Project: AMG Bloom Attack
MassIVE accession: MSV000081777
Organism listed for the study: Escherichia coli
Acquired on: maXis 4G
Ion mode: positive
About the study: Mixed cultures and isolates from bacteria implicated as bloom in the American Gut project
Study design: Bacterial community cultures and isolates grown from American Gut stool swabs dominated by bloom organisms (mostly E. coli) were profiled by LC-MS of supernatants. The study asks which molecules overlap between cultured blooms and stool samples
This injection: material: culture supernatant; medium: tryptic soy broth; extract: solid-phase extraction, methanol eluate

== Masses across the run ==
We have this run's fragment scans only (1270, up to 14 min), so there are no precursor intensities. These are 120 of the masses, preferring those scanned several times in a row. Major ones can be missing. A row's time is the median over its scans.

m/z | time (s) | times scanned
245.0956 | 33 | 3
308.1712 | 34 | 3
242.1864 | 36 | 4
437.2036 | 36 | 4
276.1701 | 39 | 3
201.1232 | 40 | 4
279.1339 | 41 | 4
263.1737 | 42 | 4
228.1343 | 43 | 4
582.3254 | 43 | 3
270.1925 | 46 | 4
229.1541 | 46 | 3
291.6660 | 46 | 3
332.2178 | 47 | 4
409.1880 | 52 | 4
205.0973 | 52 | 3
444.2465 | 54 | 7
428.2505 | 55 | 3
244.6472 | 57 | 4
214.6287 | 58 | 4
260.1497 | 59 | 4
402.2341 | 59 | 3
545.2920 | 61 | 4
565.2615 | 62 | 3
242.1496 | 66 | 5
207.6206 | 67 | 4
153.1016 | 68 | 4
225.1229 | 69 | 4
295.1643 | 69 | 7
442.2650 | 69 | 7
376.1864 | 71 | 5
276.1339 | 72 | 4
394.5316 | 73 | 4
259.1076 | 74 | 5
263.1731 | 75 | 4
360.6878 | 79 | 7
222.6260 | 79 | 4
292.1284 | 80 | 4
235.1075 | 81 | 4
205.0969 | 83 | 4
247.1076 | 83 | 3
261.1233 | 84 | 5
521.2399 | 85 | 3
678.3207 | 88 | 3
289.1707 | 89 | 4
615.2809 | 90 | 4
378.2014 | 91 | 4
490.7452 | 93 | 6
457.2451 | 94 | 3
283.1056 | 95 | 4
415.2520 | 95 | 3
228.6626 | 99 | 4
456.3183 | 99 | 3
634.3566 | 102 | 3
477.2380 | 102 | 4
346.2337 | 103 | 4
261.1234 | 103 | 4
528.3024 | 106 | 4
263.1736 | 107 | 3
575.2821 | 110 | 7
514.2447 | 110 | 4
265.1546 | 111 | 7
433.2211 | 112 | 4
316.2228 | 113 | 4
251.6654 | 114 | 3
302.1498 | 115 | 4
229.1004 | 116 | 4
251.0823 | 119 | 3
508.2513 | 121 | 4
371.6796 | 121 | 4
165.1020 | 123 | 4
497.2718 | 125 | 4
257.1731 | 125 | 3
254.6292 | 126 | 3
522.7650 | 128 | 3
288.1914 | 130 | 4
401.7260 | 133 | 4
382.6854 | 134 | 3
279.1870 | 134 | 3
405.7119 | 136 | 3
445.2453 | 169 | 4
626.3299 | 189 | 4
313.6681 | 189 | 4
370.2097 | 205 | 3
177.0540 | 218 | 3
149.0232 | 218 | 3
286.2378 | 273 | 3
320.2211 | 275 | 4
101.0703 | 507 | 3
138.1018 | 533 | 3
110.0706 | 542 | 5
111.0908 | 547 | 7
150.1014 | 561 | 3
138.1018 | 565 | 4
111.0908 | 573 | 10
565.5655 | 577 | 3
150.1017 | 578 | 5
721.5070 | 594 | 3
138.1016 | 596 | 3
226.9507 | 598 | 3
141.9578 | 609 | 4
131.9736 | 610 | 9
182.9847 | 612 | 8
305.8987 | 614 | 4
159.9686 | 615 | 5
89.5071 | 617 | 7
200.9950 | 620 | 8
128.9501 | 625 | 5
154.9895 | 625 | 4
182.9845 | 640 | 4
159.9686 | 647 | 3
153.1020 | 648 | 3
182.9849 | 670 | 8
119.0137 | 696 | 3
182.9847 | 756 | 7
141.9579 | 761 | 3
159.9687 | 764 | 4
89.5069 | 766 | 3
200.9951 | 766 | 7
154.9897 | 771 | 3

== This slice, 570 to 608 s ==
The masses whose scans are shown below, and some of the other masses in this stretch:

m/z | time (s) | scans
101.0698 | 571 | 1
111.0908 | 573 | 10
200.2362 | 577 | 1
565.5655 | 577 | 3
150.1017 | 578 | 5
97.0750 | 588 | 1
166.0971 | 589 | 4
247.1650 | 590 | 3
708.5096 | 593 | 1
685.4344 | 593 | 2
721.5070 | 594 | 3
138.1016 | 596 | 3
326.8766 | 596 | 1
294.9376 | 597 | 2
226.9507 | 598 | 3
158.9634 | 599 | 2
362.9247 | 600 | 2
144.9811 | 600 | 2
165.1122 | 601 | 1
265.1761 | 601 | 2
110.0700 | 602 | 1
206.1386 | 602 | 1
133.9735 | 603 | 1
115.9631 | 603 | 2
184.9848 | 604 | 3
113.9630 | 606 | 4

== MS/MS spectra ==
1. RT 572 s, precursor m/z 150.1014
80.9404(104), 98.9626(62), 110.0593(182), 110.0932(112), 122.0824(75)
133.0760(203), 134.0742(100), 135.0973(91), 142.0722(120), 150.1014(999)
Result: Ion formula probably C8H12N3+. A better scan would help confirm this.

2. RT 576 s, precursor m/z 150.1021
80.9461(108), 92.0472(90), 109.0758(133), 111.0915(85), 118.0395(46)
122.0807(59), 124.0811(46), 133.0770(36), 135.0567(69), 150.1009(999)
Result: Ion formula probably C8H12N3+.

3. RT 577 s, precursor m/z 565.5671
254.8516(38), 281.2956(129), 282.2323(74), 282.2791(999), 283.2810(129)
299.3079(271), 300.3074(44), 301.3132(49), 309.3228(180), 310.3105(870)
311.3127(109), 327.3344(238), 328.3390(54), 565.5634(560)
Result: Assigned ions: 310.3105 C20H40NO+, 282.2791 C18H36NO+. [M+H]+ of C36H72N2O2; probably N-[2-(hexadecanoylamino)ethyl]octadecanamide, CCCCCCCCCCCCCCCCCC(=O)NCCNC(=O)CCCCCCCCCCCCCCC or a near isomer. Confidence 0.72.

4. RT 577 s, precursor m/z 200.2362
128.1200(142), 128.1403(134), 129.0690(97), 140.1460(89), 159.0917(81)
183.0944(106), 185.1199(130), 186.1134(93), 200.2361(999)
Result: Ion formula probably C13H30N+. A better scan would help confirm this.

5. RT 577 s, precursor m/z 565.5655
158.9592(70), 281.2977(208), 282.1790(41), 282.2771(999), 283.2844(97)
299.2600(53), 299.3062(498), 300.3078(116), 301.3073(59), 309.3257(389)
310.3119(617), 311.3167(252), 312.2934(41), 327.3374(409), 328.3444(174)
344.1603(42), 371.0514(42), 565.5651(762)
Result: [M+H]+ of C36H72N2O2; probably N-[2-(hexadecanoylamino)ethyl]octadecanamide, CCCCCCCCCCCCCCCCCC(=O)NCCNC(=O)CCCCCCCCCCCCCCC or a near isomer. Confidence 0.71.

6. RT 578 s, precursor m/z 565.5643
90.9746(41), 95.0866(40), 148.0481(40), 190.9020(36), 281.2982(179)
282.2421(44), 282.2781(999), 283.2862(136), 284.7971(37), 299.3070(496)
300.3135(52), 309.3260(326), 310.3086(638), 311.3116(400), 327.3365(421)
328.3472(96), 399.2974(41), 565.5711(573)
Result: Fragment formulas: 310.3086 C20H40NO+, 282.2781 C18H36NO+. [M+H]+ of C36H72N2O2; probably N-[2-(hexadecanoylamino)ethyl]octadecanamide, CCCCCCCCCCCCCCCCCC(=O)NCCNC(=O)CCCCCCCCCCCCCCC or a near isomer. Confidence 0.71.

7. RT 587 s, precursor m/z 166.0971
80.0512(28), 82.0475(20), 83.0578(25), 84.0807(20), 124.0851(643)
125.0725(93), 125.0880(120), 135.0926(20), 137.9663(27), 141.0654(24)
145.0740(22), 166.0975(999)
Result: Losses from the precursor: C2H2O to 124.0851. C8H12N3O+; most likely C8H11N3O as [M+H]+. No structure assigned. A better scan would help confirm this. Confidence 0.91.
Possible structures for C8H11N3O [M+H]+ (probability): N-(2,5-dimethylpyrimidin-4-yl)acetamide, CC(=O)Nc1nc(C)ncc1C (in silico) (0.07); CC(=O)Nc1cnc(C)nc1C (in silico) (0.06); 1-(4,6-dimethyl-1,3,5-triazin-2-yl)propan-2-one, CC(=O)Cc1nc(C)nc(C)n1 (0.03); something else (0.84)

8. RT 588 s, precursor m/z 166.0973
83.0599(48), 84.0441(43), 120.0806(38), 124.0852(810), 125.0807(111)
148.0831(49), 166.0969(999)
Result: Losses from the precursor: C2H2O to 124.0852. Assigned ions: 124.0852 C6H10N3+, 84.0441 C4H6NO+, 83.0599 C4H7N2+. C8H12N3O+; most likely C8H11N3O as [M+H]+. No structure assigned. Confidence 0.86.
Possible structures for C8H11N3O [M+H]+ (probability): N-(2,5-dimethylpyrimidin-4-yl)acetamide, CC(=O)Nc1nc(C)ncc1C (in silico) (0.09); CC(=O)Nc1cnc(C)nc1C (in silico) (0.04); CC(=O)Nc1nc(C)cnc1C (in silico) (0.04); something else (0.83)

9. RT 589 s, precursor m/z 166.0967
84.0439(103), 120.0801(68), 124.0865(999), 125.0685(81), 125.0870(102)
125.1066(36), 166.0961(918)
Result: Losses from the precursor: C2H2O to 124.0865. Peaks explained: 124.0865 C6H10N3+, 84.0439 C4H6NO+. C8H12N3O+; most likely C8H11N3O as [M+H]+. No structure assigned. Confidence 0.86.
Possible structures for C8H11N3O [M+H]+ (probability): N-(2,5-dimethylpyrimidin-4-yl)acetamide, CC(=O)Nc1nc(C)ncc1C (in silico) (0.09); CC(=O)Nc1cnc(C)nc1C (in silico) (0.04); CC(=O)Nc1nc(C)cnc1C (in silico) (0.04); something else (0.83)

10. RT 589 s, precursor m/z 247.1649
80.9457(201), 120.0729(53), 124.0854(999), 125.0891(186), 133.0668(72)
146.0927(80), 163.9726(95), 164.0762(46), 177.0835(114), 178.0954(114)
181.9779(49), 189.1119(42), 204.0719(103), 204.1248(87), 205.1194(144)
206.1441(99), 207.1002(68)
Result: The ion is C12H19N6+. A better scan would help confirm this. Confidence 0.96.

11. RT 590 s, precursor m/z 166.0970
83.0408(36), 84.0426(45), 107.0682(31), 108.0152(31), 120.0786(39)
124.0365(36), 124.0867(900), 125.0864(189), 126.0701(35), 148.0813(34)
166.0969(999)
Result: Losses from the precursor: C2H2O to 124.0867. C8H12N3O+; most likely C8H11N3O as [M+H]+. No structure assigned. A better scan would help confirm this. Confidence 0.84.
Possible structures for C8H11N3O [M+H]+ (probability): N-(2,5-dimethylpyrimidin-4-yl)acetamide, CC(=O)Nc1nc(C)ncc1C (in silico) (0.08); CC(=O)Nc1cnc(C)nc1C (in silico) (0.04); CC(=O)Nc1nc(C)cnc1C (in silico) (0.03); something else (0.85)

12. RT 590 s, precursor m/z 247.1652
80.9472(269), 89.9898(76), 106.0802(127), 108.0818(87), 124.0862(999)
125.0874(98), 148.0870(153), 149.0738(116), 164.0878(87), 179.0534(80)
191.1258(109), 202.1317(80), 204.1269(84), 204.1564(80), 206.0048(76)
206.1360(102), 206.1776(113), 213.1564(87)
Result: The ion is C12H19N6+. A better scan would help confirm this. Confidence 0.97.

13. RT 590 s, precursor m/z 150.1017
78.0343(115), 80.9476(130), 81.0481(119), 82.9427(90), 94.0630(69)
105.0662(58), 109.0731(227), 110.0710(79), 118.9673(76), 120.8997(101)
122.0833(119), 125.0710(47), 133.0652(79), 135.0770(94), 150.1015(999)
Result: Ion formula probably C8H12N3+. A better scan would help confirm this.

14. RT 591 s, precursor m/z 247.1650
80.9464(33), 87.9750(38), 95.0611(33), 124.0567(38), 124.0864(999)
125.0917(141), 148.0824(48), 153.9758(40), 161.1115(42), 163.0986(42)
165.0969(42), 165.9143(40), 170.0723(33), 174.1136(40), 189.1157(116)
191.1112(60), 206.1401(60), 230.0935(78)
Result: Ion formula probably C11H23N2O4+. Confidence 0.51.

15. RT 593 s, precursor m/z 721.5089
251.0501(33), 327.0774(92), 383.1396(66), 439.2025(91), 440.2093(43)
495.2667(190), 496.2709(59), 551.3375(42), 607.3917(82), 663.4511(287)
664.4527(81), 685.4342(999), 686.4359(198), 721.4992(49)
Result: Ion formula probably C44H70N2O4P+. Another ion of the same compound would help confirm this. Much of the strong signal is not assigned to this ion.

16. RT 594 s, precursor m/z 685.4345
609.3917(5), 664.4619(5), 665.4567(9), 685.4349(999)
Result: Ion formula probably C42H63NaO4P+. Another ion of the same compound would help confirm this.

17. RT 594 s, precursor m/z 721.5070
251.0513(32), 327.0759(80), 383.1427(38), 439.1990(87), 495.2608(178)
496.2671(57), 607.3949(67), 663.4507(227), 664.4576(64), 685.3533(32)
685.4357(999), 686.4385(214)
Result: Ion formula probably C44H70N2O4P+. Another ion of the same compound would help confirm this. Much of the strong signal is not assigned to this ion.

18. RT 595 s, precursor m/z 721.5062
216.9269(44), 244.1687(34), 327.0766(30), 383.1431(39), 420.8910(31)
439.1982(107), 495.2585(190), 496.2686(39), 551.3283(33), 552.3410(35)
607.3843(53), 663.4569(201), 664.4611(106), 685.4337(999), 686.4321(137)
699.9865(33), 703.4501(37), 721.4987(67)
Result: Ion formula probably C44H70N2O4P+. Another ion of the same compound would help confirm this. Much of the strong signal is not assigned to this ion.

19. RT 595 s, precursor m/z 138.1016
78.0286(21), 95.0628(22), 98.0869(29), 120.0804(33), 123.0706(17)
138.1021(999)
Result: The ion is C7H12N3+. A better scan would help confirm this.

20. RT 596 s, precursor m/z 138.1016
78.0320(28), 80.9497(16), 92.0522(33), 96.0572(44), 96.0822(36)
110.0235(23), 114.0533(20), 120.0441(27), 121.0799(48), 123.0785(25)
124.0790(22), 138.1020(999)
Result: The ion is C7H12N3+. A better scan would help confirm this.

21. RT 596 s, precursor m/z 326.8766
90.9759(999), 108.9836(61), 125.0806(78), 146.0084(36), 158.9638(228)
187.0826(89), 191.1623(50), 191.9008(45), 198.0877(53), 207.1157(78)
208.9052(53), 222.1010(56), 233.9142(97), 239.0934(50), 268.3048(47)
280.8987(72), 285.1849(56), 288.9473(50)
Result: Likely salt cluster ion: C2H6O6Cl2Na4K+. A better scan would help confirm this. Confidence 0.92.

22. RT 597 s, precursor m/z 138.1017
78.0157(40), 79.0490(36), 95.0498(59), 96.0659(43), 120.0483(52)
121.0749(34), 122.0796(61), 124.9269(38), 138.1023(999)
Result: Losses from the precursor: NH3 to 121.0749. Ion formula probably C7H12N3+.

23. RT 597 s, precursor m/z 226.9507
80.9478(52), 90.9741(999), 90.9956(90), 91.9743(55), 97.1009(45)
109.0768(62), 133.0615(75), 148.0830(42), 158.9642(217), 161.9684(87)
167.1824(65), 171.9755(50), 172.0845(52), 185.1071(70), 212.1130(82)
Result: Likely salt cluster ion. A better scan would help confirm this. Confidence 0.95.

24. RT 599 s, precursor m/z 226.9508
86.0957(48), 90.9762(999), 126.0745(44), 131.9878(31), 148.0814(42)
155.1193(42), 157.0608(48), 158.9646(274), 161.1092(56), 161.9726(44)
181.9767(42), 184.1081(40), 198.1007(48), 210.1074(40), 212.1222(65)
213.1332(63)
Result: Likely salt cluster ion. A better scan would help confirm this. Confidence 0.95.

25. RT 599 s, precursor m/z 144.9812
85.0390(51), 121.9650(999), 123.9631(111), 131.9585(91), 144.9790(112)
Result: Likely inorganic or metal-containing ion. Confidence 0.80.

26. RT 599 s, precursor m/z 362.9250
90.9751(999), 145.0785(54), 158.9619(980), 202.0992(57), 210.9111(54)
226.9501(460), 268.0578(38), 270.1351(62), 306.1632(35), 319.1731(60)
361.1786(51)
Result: Likely salt cluster ion. Confidence 0.80.

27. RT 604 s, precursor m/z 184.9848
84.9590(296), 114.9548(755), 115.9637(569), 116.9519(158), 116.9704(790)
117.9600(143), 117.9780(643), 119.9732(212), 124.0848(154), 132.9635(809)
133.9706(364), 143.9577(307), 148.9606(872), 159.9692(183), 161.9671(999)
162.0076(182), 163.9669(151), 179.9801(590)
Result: Likely inorganic or metal-containing ion. Confidence 0.80.

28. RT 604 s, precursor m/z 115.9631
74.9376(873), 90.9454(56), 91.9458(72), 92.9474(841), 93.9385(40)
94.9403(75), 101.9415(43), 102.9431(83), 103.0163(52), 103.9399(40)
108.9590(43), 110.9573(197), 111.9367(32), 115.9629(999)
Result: Likely inorganic or metal-containing ion. Confidence 0.80.

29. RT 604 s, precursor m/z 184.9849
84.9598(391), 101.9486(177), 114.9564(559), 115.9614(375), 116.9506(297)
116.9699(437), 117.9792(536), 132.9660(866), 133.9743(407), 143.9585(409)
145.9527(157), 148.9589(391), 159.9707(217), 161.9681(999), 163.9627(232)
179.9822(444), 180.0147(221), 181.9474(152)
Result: Likely inorganic or metal-containing ion. Confidence 0.80.

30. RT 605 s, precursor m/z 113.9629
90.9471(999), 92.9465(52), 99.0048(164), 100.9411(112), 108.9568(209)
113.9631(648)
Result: Likely inorganic or metal-containing ion. Confidence 0.80.

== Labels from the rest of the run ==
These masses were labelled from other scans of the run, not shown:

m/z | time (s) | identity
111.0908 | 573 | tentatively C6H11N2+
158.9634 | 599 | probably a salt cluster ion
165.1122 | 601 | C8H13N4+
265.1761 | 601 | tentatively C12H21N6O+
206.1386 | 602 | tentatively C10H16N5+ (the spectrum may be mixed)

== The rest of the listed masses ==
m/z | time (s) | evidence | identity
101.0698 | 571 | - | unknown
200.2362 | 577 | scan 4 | tentatively C13H30N+
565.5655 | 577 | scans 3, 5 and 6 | likely N-[2-(hexadecanoylamino)ethyl]octadecanamide or an isomer, C36H72N2O2 [M+H]+, usually a lab contaminant
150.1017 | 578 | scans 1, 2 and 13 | tentatively C8H12N3+
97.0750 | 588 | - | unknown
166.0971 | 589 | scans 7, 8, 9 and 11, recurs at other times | probably C8H11N3O [M+H]+ (perhaps background, or a peak's tail)
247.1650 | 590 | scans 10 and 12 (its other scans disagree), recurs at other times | probably C12H19N6+ (perhaps background, or a peak's tail)
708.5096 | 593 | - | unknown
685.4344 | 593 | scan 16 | tentatively C42H63NaO4P+
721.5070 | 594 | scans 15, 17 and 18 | tentatively C44H70N2O4P+ (the spectrum may be mixed)
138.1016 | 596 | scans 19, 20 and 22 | probably C7H12N3+
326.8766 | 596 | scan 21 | probably a salt cluster ion
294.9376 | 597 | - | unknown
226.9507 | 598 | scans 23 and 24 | probably a salt cluster ion
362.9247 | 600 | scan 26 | probably a salt cluster ion
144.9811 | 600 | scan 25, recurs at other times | probably an inorganic or metal-containing ion (perhaps background, or a peak's tail)
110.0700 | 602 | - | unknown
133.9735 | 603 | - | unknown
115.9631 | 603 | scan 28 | probably an inorganic or metal-containing ion
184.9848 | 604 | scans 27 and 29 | probably an inorganic or metal-containing ion
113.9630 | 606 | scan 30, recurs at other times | probably an inorganic or metal-containing ion (perhaps background, or a peak's tail)